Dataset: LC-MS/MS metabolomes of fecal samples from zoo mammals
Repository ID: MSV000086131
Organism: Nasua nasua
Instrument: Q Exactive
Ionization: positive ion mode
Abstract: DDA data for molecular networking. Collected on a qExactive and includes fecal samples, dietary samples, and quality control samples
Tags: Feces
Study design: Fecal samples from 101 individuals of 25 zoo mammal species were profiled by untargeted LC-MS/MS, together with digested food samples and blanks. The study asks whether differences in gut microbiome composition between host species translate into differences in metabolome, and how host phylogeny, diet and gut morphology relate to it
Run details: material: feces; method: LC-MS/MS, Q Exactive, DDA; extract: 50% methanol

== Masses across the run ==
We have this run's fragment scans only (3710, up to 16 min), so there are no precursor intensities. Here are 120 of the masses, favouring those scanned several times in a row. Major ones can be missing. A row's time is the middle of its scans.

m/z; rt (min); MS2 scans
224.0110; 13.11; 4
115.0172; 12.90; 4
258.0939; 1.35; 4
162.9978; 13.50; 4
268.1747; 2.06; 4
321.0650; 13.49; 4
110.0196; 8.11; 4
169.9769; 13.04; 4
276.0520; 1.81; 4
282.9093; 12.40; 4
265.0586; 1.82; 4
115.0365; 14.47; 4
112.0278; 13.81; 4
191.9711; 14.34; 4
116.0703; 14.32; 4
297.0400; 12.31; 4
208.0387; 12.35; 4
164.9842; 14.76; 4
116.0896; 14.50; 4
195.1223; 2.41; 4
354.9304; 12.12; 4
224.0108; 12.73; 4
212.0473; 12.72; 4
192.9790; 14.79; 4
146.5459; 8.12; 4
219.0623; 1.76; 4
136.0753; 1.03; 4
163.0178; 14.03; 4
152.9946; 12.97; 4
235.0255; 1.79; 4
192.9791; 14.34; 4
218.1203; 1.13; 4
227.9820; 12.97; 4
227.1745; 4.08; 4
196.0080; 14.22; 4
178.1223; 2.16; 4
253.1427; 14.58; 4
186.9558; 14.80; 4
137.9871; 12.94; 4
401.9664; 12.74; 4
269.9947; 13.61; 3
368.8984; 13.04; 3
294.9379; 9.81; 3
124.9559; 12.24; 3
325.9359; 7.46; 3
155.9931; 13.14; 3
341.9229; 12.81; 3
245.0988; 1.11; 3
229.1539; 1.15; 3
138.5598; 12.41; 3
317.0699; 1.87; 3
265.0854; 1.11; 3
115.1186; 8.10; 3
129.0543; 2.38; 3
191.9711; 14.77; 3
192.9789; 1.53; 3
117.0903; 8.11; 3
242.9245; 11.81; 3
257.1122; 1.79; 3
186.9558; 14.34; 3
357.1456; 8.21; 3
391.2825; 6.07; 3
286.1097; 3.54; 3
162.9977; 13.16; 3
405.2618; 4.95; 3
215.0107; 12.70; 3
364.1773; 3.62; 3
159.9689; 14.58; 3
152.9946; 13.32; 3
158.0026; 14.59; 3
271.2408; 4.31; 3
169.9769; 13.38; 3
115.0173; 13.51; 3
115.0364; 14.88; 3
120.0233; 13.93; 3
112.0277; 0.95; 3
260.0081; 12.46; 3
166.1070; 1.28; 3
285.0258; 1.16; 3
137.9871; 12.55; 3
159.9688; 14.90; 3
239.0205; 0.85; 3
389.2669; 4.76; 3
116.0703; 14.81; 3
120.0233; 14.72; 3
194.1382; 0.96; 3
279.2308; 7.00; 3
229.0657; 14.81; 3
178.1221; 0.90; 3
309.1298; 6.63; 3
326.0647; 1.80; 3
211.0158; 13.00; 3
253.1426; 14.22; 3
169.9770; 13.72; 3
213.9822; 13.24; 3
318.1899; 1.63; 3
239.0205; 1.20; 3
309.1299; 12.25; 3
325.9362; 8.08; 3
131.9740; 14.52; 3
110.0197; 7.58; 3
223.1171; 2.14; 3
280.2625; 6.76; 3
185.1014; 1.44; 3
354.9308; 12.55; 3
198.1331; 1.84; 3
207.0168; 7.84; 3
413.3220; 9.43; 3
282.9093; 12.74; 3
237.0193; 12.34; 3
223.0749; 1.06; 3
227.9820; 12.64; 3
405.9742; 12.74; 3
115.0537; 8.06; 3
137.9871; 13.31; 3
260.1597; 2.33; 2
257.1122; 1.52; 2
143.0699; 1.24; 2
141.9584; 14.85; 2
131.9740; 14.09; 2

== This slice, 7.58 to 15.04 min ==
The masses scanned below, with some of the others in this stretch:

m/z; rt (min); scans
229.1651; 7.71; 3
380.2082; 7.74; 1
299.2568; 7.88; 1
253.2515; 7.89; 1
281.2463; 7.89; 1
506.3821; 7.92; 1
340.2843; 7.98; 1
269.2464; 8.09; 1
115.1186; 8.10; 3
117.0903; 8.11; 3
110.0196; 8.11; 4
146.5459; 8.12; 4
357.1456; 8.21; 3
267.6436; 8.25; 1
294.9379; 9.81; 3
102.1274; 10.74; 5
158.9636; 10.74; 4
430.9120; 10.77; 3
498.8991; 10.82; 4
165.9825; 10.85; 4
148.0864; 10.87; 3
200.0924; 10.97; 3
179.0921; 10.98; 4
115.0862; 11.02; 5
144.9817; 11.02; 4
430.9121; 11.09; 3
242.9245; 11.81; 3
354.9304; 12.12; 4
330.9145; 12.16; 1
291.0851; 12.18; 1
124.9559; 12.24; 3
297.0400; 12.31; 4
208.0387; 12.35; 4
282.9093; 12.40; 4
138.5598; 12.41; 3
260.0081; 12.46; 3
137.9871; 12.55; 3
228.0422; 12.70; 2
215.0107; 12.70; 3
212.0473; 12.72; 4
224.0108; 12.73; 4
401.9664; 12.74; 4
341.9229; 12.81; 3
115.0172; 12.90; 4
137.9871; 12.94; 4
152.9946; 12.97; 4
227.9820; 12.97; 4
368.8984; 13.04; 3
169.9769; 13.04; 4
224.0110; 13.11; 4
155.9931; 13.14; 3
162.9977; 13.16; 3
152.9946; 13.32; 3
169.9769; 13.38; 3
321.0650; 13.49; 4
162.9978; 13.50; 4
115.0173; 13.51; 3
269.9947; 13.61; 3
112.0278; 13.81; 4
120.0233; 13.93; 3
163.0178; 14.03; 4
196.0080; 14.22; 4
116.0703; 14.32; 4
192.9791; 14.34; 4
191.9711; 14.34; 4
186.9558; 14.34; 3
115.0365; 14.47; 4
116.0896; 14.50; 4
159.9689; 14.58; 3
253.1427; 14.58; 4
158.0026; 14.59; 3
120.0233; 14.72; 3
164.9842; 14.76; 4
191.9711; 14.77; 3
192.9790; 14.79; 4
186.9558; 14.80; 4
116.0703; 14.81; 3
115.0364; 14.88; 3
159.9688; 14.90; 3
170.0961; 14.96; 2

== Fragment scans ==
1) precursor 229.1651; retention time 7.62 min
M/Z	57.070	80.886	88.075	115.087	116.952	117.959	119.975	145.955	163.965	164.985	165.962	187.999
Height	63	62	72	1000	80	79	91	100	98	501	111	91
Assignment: Ion formula C10H21N4O2+; adduct and structure open. (p = 0.99).
Peak assignments: m/z 57.070 C4H9+; m/z 88.075 C4H10NO+; m/z 115.087 C5H11N2O+

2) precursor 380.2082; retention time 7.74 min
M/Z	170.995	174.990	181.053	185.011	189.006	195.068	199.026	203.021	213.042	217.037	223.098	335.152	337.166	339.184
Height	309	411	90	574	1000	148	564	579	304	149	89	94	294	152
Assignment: Reads as metal adduct ion. (p = 0.87)

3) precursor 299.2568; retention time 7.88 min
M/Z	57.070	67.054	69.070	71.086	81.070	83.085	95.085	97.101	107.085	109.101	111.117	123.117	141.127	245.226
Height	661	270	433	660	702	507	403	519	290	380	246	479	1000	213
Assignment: Ion formula C18H35O3+; adduct and structure open. (p = 1.00).
Peak assignments: m/z 57.070 C4H9+; m/z 67.054 C5H7+; m/z 69.070 C5H9+; m/z 71.086 C5H11+; m/z 81.070 C6H9+; m/z 83.085 C6H11+; m/z 95.085 C7H11+; m/z 97.101 C7H13+; m/z 107.085 C8H11+; m/z 109.101 C8H13+; m/z 111.117 C8H15+; m/z 123.117 C9H15+; m/z 141.127 C9H17O+; m/z 245.226 C18H29+ loss of 3 H2O

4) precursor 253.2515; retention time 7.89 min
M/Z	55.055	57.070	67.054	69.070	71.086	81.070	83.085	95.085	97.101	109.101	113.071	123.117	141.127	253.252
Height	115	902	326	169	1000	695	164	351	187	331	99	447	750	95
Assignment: Ion formula C17H33O+; adduct and structure open. (p = 1.00). Likely class: Fatty Acyls.
Peak assignments: m/z 55.055 C4H7+; m/z 57.070 C4H9+; m/z 67.054 C5H7+; m/z 69.070 C5H9+; m/z 71.086 C5H11+; m/z 81.070 C6H9+; m/z 83.085 C6H11+; m/z 95.085 C7H11+; m/z 97.101 C7H13+; m/z 109.101 C8H13+; m/z 123.117 C9H15+; m/z 141.127 C9H17O+; m/z 253.252 C17H33O+ precursor

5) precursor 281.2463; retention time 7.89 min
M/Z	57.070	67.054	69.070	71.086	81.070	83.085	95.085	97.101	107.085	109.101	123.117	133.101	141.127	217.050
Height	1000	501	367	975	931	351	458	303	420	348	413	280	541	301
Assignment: Ion formula C18H33O2+; adduct and structure open. (p = 1.00).
Peak assignments: m/z 57.070 C4H9+; m/z 67.054 C5H7+; m/z 69.070 C5H9+; m/z 71.086 C5H11+; m/z 81.070 C6H9+; m/z 83.085 C6H11+; m/z 95.085 C7H11+; m/z 97.101 C7H13+; m/z 107.085 C8H11+; m/z 109.101 C8H13+; m/z 123.117 C9H15+; m/z 133.101 C10H13+; m/z 141.127 C9H17O+

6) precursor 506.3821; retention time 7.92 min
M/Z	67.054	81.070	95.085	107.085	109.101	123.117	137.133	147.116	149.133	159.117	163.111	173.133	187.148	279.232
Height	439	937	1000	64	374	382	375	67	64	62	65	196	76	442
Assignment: Ion formula C30H52NO5+; adduct and structure open. (p = 0.97).
Peak assignments: m/z 67.054 C5H7+; m/z 81.070 C6H9+; m/z 95.085 C7H11+; m/z 107.085 C8H11+; m/z 109.101 C8H13+; m/z 123.117 C9H15+; m/z 137.133 C10H17+; m/z 147.116 C11H15+; m/z 149.133 C11H17+; m/z 159.117 C12H15+; m/z 163.111 C11H15O+; m/z 173.133 C13H17+; m/z 187.148 C14H19+; m/z 279.232 C18H31O2+

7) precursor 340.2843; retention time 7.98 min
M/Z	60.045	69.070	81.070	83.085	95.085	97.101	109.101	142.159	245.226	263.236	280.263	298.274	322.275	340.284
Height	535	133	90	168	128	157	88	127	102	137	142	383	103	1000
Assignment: Ion formula C20H38NO3+; adduct and structure open. (p = 1.00).
Peak assignments: m/z 60.045 C2H6NO+; m/z 69.070 C5H9+; m/z 81.070 C6H9+; m/z 83.085 C6H11+; m/z 95.085 C7H11+; m/z 97.101 C7H13+; m/z 109.101 C8H13+; m/z 142.159 C9H20N+; m/z 245.226 C18H29+; m/z 263.236 C18H31O+ loss of C2H7NO2; m/z 280.263 C18H34NO+ loss of C2H4O2; m/z 298.274 C18H36NO2+ loss of C2H2O; m/z 322.275 C20H36NO2+ loss of H2O; m/z 340.284 C20H38NO3+ precursor

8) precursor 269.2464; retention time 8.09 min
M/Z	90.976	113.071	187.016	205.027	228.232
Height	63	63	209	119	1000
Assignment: Ion formula probably C17H33O2+. Much of the strong signal is not assigned to this ion.

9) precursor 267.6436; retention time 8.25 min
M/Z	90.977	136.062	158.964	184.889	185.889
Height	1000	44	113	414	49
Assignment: Reads as inorganic or metal-containing ion. (p = 0.65)

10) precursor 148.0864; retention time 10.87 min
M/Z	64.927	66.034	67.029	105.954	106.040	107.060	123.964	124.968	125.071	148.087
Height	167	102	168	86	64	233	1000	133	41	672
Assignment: Ion formula probably C8H10N3+.

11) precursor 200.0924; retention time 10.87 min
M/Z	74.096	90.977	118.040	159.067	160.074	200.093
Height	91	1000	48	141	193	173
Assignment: Ion formula C10H10N5+; adduct and structure open. This scan alone may not settle the call. Much of the strong signal is not assigned to this ion.

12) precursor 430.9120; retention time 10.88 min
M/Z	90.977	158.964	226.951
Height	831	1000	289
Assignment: Reads as salt cluster ion. (p = 0.84)

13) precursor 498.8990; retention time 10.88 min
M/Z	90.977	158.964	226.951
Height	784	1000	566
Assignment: Reads as salt cluster ion. (p = 0.96)

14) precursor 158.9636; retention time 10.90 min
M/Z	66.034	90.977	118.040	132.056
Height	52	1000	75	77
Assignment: No formula scored well. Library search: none.

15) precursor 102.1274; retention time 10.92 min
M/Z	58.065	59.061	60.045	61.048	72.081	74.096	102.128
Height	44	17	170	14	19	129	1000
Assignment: Ion formula C6H16N+; adduct and structure open. (p = 0.99). Likely class: Organonitrogen compounds.
Peak assignments: m/z 58.065 C3H8N+ loss of C3H8; m/z 72.081 C4H10N+ loss of C2H6; m/z 74.096 C4H12N+ loss of C2H4; m/z 102.128 C6H16N+ precursor

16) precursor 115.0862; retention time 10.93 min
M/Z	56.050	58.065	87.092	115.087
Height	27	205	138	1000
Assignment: Tentatively 1,3-Dimethyl-2-imidazolidinone, CN1CCN(C)C1=O (C5H10N2O, [M+H]+). (p = 0.68).
Ranked candidates for C5H10N2O [M+H]+: 68% 1,3-Dimethyl-2-imidazolidinone, CN1CCN(C)C1=O; 7% 1-methylpiperazin-2-one, CN1CCNCC1=O; 25% not listed
Peak assignments: m/z 56.050 C3H6N+ loss of C2H5NO; m/z 58.065 C3H8N+ loss of C2H3NO; m/z 87.092 C4H11N2+ loss of CO; m/z 115.087 C5H11N2O+ precursor

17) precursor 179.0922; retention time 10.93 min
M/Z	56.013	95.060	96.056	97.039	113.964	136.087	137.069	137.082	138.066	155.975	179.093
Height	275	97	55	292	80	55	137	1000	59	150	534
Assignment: Ion formula probably C8H11N4O+. (p = 0.80).
Peak assignments: m/z 56.013 C2H2NO+; m/z 95.060 C5H7N2+ loss of C3H4N2O; m/z 96.056 C4H6N3+ loss of C4H5NO; m/z 97.039 C4H5N2O+ loss of C4H6N2; m/z 136.087 C7H10N3+ loss of HNCO; m/z 137.082 C6H9N4+ loss of C2H2O; m/z 138.066 C6H8N3O+ loss of C2H3N; m/z 179.093 C8H11N4O+ precursor

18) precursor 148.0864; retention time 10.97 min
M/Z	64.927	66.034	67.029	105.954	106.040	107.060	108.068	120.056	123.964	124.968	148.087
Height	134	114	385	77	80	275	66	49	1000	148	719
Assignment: Ion formula probably C8H10N3+.

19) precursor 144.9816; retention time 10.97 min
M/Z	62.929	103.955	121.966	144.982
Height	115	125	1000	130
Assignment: Reads as inorganic or metal-containing ion. (p = 0.80)

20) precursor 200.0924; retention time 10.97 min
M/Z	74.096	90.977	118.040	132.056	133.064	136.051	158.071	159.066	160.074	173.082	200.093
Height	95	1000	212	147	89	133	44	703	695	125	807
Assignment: Ion formula C10H10N5+; adduct and structure open. (p = 0.95).
Peak assignments: m/z 118.040 C6H4N3+ loss of C4H6N2; m/z 132.056 C7H6N3+ loss of C3H4N2; m/z 158.071 C9H8N3+ loss of CH2N2; m/z 159.066 C8H7N4+ loss of C2H3N; m/z 160.074 C8H8N4+•; m/z 173.082 C9H9N4+ loss of HCN; m/z 200.093 C10H10N5+ precursor

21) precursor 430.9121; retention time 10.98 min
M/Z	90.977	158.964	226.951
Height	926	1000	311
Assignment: Reads as salt cluster ion. (p = 0.84)

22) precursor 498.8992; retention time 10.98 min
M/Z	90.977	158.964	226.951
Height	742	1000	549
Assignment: Reads as salt cluster ion. (p = 0.96)

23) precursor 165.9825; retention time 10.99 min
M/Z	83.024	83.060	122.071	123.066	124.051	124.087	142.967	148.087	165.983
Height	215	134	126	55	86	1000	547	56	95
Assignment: No formula scored well. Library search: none.

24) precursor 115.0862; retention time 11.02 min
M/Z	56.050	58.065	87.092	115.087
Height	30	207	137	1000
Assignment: Tentatively 1,3-Dimethyl-2-imidazolidinone, CN1CCN(C)C1=O (C5H10N2O, [M+H]+). (p = 0.68).
Ranked candidates for C5H10N2O [M+H]+: 68% 1,3-Dimethyl-2-imidazolidinone, CN1CCN(C)C1=O; 7% 1-methylpiperazin-2-one, CN1CCNCC1=O; 25% not listed
Peak assignments: m/z 56.050 C3H6N+ loss of C2H5NO; m/z 58.065 C3H8N+ loss of C2H3NO; m/z 87.092 C4H11N2+ loss of CO; m/z 115.087 C5H11N2O+ precursor

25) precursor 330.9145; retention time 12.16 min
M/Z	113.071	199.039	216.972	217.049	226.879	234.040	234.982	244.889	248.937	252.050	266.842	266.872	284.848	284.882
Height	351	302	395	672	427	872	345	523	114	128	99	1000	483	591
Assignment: Reads as inorganic or metal-containing ion. (p = 0.65)

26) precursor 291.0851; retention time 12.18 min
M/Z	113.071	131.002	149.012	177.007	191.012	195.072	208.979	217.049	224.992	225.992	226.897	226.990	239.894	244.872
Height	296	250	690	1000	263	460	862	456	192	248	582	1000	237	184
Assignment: By mass alone: 113.071 C5H9N2O+. No formula scored well. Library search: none.

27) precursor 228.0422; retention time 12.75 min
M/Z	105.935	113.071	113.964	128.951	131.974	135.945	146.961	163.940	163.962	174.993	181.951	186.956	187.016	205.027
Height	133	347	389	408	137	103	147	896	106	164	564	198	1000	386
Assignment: Reads as inorganic or metal-containing ion. (p = 0.80)

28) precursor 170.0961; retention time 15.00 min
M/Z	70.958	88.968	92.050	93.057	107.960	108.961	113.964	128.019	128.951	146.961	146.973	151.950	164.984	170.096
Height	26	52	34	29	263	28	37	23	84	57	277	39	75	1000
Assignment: Reads as inorganic or metal-containing ion. (p = 0.80)

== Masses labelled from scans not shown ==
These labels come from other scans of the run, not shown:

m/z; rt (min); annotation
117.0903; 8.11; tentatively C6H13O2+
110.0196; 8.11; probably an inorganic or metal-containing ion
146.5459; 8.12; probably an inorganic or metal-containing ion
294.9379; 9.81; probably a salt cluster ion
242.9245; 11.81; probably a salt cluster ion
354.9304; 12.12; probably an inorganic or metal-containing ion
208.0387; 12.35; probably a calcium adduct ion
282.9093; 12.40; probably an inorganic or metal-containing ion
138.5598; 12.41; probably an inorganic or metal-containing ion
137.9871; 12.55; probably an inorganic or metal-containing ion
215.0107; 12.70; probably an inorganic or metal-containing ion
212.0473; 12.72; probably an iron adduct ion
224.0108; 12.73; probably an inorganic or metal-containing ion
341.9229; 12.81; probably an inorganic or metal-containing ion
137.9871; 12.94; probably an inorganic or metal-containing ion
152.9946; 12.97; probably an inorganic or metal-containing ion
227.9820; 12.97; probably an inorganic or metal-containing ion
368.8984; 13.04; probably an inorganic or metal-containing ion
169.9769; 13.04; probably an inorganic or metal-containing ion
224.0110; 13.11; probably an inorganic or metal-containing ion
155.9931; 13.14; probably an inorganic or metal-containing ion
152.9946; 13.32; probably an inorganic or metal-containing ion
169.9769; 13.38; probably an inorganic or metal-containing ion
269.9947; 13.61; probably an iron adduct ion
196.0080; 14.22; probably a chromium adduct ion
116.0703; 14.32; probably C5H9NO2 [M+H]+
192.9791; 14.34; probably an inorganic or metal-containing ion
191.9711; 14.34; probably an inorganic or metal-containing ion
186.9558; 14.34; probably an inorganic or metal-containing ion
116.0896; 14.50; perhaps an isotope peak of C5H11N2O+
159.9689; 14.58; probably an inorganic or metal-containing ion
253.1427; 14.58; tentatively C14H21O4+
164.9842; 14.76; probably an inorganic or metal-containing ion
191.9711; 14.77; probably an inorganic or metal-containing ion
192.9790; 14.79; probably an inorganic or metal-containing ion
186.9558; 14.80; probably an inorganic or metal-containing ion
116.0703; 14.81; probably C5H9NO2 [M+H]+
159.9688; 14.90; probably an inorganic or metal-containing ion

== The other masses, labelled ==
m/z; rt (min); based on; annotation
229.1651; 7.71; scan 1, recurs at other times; C10H21N4O2+ (perhaps background, or a peak's tail)
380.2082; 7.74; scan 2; probably a metal adduct ion
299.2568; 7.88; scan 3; C18H35O3+
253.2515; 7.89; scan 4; C17H33O+
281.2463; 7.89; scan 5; C18H33O2+
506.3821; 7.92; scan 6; C30H52NO5+
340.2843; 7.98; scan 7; C20H38NO3+
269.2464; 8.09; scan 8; tentatively C17H33O2+ (the spectrum may be mixed)
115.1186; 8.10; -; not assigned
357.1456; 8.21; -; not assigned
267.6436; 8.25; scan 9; probably an inorganic or metal-containing ion
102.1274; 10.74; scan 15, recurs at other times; C6H16N+ (perhaps background, or a peak's tail)
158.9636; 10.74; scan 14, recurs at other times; not assigned (perhaps background, or a peak's tail)
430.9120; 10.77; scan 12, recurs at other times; probably a salt cluster ion (perhaps background, or a peak's tail)
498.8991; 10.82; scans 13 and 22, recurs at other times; probably a salt cluster ion (perhaps background, or a peak's tail)
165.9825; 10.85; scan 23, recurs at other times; not assigned (perhaps background, or a peak's tail)
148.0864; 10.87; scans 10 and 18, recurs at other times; tentatively C8H10N3+ (perhaps background, or a peak's tail)
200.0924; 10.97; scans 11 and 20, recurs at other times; probably C10H10N5+ (the spectrum may be mixed) (perhaps background, or a peak's tail)
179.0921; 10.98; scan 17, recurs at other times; tentatively C8H11N4O+ (perhaps background, or a peak's tail)
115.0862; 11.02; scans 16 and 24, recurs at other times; tentatively 1,3-Dimethyl-2-imidazolidinone, C5H10N2O [M+H]+ (perhaps background, or a peak's tail)
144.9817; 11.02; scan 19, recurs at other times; probably an inorganic or metal-containing ion (perhaps background, or a peak's tail)
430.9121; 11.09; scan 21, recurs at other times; probably a salt cluster ion (perhaps background, or a peak's tail)
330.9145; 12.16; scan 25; probably an inorganic or metal-containing ion
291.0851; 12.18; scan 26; not assigned
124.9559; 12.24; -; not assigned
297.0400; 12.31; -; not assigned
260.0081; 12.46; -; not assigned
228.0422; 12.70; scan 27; probably an inorganic or metal-containing ion
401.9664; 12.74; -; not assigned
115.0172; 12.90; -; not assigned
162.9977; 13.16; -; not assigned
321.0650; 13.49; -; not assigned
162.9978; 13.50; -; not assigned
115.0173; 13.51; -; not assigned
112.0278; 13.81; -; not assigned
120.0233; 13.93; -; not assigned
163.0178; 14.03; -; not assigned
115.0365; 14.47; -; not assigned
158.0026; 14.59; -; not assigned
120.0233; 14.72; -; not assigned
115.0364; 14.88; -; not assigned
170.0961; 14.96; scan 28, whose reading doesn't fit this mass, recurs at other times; not assigned (perhaps background, or a peak's tail)